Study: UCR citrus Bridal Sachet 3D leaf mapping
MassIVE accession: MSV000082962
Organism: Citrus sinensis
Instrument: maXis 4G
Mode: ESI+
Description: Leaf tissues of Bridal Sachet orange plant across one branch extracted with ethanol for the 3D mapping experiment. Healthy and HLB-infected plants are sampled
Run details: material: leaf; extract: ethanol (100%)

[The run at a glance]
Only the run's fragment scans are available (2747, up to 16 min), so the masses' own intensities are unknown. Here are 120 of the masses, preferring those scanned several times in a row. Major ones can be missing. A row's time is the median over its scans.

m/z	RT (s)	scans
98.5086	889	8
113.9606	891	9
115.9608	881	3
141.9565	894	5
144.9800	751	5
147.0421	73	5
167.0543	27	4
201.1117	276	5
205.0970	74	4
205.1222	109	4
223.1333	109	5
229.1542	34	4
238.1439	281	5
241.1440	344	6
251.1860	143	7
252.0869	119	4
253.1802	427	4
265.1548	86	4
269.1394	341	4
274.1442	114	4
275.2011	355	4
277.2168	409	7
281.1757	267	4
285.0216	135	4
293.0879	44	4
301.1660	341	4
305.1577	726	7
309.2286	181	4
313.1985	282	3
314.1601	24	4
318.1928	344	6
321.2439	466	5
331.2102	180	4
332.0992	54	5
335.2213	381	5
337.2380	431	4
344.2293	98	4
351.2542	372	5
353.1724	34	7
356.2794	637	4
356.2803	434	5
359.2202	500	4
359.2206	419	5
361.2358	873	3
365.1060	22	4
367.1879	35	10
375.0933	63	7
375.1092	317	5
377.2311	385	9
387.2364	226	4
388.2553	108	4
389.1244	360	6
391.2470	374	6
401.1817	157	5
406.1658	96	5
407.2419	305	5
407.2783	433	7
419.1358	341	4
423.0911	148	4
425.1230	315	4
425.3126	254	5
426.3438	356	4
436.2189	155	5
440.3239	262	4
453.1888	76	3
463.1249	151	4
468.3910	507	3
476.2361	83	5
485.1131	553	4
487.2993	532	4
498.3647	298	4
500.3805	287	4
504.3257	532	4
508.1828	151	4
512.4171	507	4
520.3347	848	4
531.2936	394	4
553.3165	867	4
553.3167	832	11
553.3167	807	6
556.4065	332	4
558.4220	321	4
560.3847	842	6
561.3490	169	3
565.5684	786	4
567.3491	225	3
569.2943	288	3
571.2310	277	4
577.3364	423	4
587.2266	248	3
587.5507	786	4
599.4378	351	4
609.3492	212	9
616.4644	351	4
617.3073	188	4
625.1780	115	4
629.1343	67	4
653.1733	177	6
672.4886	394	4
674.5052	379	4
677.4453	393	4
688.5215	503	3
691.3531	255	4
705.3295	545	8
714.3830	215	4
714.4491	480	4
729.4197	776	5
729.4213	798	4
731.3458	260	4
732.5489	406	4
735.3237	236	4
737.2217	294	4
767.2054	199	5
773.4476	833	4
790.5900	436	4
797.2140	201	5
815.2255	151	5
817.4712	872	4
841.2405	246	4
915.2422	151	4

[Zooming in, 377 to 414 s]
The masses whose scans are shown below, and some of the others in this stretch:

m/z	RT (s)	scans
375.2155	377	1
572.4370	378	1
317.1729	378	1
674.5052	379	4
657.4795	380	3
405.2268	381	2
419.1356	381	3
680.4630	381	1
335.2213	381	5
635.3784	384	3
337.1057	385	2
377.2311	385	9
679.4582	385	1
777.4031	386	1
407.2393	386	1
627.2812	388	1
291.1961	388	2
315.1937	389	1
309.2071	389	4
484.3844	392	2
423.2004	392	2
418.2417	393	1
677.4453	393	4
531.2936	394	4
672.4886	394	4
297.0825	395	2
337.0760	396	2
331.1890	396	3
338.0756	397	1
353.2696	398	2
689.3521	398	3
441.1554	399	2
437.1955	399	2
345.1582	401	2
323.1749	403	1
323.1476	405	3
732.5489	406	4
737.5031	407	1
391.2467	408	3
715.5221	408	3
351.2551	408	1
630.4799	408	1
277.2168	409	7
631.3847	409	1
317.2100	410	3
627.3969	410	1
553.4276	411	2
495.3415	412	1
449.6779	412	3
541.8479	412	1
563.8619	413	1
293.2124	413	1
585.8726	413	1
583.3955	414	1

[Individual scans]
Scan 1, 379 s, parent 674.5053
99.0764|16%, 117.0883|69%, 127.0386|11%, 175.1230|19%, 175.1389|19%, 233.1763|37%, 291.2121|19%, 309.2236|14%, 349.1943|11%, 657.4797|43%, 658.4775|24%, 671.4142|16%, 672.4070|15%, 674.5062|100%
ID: Ion formula probably C33H72NO12+. This ion alone may not settle the call.

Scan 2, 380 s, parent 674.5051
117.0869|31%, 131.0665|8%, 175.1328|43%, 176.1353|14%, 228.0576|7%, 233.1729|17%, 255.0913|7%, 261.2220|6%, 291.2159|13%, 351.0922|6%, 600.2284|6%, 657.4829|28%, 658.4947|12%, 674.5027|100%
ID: Ion formula probably C33H72NO12+. This ion alone may not settle the call.

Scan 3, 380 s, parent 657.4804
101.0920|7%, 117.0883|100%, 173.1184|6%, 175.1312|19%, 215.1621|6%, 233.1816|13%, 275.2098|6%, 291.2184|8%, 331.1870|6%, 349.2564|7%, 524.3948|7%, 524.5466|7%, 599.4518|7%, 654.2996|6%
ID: Ion formula probably C33H69O12+. Much of the strong signal is not assigned to this ion.

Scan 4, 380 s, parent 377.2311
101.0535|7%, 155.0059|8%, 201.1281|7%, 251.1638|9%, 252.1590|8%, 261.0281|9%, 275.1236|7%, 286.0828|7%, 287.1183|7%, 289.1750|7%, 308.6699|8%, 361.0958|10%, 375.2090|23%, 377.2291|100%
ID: Ion formula probably C20H34NaO5+.

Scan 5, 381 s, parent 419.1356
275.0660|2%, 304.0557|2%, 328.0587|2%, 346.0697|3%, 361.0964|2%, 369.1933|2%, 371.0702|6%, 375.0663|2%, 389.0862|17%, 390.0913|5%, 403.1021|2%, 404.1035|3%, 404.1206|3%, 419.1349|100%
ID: Likely formula C21H22O9 ([M+H]+, ion C21H23O9+).

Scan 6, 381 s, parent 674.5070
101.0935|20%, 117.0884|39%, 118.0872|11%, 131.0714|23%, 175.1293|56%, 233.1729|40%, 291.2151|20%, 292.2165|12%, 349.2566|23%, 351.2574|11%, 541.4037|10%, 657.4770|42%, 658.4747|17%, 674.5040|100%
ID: Ion formula probably C33H72NO12+. This ion alone may not settle the call.

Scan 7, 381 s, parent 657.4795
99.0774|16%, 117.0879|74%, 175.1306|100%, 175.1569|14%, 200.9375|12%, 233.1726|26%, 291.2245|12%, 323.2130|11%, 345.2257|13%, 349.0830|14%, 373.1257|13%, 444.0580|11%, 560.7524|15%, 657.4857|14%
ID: Ion formula probably C33H69O12+. Much of the strong signal is not assigned to this ion.

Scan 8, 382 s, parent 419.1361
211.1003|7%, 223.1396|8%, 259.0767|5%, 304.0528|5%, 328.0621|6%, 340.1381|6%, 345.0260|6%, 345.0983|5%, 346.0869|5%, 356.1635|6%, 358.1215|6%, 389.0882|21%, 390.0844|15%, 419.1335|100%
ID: The ion is C21H23O9+. This scan alone may not settle the call.

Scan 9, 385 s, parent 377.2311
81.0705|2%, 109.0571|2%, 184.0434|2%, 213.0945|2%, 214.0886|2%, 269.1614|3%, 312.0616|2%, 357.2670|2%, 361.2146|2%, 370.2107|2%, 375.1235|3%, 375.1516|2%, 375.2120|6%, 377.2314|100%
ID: Ion formula probably C20H34NaO5+. This spectrum alone may not be enough to confirm it.

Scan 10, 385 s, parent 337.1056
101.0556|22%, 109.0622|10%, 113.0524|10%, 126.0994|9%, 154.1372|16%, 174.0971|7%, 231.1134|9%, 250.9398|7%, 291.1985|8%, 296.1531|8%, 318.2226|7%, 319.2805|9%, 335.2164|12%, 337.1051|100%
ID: Ion formula probably C18H18NaO5+. This ion alone may not settle the call.

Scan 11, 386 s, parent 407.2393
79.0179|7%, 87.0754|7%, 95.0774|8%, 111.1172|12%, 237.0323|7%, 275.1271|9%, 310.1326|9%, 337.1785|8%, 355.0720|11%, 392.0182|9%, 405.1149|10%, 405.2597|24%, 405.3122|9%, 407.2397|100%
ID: Small ions: 111.1172 C8H15+, 79.0179 C5H3O+. No formula scored well. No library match.

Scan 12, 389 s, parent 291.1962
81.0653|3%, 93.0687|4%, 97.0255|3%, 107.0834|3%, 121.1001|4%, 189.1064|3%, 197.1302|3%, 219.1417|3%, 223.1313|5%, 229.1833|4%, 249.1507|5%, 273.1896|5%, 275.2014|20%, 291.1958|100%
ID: Ion formula probably C18H27O3+.

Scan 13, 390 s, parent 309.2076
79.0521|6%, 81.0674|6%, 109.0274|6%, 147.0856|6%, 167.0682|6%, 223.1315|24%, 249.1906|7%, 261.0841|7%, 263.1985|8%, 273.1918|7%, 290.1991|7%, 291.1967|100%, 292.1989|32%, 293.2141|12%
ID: Likely formula C18H28O4 ([M+H]+, ion C18H29O4+).

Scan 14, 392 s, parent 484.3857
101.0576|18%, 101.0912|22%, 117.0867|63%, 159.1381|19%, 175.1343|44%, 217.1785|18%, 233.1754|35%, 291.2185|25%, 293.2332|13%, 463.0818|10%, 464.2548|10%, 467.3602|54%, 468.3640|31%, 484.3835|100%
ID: Small ions: 159.1381 C9H19O2+. No formula scored well. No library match.

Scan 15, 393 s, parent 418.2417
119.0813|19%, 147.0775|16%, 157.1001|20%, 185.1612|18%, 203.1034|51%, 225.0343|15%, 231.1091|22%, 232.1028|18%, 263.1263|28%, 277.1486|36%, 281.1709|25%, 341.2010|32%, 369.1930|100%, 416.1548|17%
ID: Small ions: 157.1001 C12H13+. No formula scored well. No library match.

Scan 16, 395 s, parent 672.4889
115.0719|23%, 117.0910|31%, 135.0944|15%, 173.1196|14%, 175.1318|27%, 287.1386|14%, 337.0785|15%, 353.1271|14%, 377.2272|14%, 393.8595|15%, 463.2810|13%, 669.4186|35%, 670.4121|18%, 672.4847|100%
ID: Small ions: 117.0910 C6H13O2+. No formula scored well. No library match.

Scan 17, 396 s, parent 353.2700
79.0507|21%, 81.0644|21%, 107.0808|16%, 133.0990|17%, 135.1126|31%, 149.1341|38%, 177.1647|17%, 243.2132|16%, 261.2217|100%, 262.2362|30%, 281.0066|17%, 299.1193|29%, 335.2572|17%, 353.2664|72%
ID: Ion formula probably C21H37O4+. Much of the strong signal is not assigned to this ion.

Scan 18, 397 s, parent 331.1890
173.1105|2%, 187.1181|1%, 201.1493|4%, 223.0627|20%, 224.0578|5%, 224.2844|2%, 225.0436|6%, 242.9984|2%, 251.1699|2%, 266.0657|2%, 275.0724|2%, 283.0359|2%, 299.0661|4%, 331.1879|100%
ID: The ion is C18H28NaO4+. This ion alone may not settle the call.

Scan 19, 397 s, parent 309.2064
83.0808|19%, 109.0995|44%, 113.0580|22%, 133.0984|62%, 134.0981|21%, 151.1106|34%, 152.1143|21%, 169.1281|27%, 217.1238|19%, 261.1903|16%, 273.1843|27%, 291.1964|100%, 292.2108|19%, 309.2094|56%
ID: Mass differences fit 2 H2O to 273.1843. No formula scored well. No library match.

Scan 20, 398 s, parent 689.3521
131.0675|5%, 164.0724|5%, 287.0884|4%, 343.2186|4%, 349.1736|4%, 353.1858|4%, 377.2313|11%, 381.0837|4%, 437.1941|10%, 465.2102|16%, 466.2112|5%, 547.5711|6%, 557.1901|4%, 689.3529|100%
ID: No formula scored well. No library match.

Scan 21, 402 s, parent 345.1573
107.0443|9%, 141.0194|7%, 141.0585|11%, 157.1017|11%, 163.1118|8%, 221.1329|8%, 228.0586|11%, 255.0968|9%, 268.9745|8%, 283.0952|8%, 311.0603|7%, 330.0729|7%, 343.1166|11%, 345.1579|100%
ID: Ion formula probably C20H22N2NaO2+. This ion alone may not settle the call.

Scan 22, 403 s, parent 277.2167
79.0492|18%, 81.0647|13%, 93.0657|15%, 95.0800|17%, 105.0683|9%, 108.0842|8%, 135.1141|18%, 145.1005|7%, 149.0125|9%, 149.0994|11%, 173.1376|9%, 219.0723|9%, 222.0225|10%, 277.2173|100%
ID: Likely formula C18H28O2 ([M+H]+, ion C18H29O2+).

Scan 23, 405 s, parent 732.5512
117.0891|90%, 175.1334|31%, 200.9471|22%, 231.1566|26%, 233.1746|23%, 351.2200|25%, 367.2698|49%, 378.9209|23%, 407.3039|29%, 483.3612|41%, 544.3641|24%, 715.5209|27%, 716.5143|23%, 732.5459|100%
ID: Mass differences fit NH3 to 715.5209. No formula scored well. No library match.

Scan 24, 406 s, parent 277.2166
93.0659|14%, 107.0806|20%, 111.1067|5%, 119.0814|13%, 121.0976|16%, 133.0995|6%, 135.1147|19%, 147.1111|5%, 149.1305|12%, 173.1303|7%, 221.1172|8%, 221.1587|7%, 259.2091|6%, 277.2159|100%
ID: The ion is C18H29O2+.

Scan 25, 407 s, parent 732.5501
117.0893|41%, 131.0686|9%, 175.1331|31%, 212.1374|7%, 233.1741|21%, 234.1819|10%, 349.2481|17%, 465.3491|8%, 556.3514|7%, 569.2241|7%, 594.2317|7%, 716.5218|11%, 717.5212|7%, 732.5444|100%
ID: Ion formula probably C36H78NO13+.

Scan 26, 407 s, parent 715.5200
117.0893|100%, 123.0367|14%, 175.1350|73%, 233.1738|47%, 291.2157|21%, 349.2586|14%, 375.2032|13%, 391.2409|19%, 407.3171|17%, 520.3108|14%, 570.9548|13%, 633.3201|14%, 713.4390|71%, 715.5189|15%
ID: Ion formula probably C36H75O13+. Much of the strong signal is not assigned to this ion.

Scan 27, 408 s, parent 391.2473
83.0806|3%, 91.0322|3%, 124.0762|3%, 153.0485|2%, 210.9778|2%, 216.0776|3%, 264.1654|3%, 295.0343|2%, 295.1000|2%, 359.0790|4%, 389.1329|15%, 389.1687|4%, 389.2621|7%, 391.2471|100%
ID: Small ions: 124.0762 C7H10NO+. No formula scored well. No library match.

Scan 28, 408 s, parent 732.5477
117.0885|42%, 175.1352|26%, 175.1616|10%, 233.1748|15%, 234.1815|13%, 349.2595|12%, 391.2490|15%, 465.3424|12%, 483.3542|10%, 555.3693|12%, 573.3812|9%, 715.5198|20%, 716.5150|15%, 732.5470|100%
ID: Ion formula probably C36H78NO13+.

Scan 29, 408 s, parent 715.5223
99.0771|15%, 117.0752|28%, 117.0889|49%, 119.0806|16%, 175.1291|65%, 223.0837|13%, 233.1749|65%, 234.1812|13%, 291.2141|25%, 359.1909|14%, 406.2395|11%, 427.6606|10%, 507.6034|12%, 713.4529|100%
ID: The ion is C36H75O13+. Much of the strong signal is not assigned to this ion.

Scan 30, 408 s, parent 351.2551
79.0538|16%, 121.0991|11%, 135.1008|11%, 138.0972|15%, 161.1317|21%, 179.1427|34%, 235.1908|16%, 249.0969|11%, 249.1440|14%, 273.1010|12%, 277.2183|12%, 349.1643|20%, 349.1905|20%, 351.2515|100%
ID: Ion formula probably C21H35O4+. This scan alone may not settle the call.

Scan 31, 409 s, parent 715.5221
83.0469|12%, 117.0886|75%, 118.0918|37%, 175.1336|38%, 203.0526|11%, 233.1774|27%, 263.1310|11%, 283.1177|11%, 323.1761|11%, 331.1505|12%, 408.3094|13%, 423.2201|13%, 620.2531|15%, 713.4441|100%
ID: Ion formula probably C36H75O13+. This scan alone may not settle the call. Much of the strong signal is not assigned to this ion.

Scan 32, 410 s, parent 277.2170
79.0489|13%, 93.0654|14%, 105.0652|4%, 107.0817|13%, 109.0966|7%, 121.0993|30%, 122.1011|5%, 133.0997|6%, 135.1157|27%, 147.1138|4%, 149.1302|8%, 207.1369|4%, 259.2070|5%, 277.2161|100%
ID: The ion is C18H29O2+.

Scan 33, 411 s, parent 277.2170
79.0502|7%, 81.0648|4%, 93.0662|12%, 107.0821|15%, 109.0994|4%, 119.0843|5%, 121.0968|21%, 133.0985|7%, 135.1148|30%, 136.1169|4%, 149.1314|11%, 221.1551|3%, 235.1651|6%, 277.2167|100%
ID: The ion is C18H29O2+.

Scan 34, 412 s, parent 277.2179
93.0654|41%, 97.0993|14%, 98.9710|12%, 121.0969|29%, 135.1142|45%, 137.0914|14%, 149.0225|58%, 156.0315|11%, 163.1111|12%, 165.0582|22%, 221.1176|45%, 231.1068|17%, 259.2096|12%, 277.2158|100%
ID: The ion is C18H29O2+. This scan alone may not settle the call. Much of the strong signal is not assigned to this ion.

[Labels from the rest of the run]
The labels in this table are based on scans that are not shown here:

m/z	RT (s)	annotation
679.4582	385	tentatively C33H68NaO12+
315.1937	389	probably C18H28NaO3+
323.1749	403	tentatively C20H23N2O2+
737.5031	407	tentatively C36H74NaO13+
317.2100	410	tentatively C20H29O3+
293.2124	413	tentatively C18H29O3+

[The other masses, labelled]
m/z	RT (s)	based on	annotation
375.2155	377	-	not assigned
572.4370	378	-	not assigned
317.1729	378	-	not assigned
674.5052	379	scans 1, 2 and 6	tentatively C33H72NO12+
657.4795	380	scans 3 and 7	tentatively C33H69O12+ (the spectrum may be mixed)
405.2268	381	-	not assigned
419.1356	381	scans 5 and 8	probably C21H22O9 [M+H]+
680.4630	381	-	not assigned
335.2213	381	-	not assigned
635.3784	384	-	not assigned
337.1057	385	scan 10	tentatively C18H18NaO5+
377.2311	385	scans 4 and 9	tentatively C20H34NaO5+
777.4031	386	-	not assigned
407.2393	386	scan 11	not assigned
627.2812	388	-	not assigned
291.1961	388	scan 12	tentatively C18H27O3+
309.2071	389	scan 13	probably C18H28O4 [M+H]+
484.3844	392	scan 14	not assigned
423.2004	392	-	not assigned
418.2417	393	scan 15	not assigned
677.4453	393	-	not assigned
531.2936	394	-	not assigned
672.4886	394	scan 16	not assigned
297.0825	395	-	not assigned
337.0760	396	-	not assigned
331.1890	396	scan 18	probably C18H28NaO4+
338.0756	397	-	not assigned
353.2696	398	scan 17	tentatively C21H37O4+ (the spectrum may be mixed)
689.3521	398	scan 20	not assigned
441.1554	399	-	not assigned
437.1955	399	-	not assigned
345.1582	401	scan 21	tentatively C20H22N2NaO2+
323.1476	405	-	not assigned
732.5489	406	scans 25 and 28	tentatively C36H78NO13+
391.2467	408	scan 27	not assigned
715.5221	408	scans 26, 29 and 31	tentatively C36H75O13+ (the spectrum may be mixed)
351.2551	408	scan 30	tentatively C21H35O4+
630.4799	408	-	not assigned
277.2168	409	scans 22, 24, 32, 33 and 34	probably C18H28O2 [M+H]+
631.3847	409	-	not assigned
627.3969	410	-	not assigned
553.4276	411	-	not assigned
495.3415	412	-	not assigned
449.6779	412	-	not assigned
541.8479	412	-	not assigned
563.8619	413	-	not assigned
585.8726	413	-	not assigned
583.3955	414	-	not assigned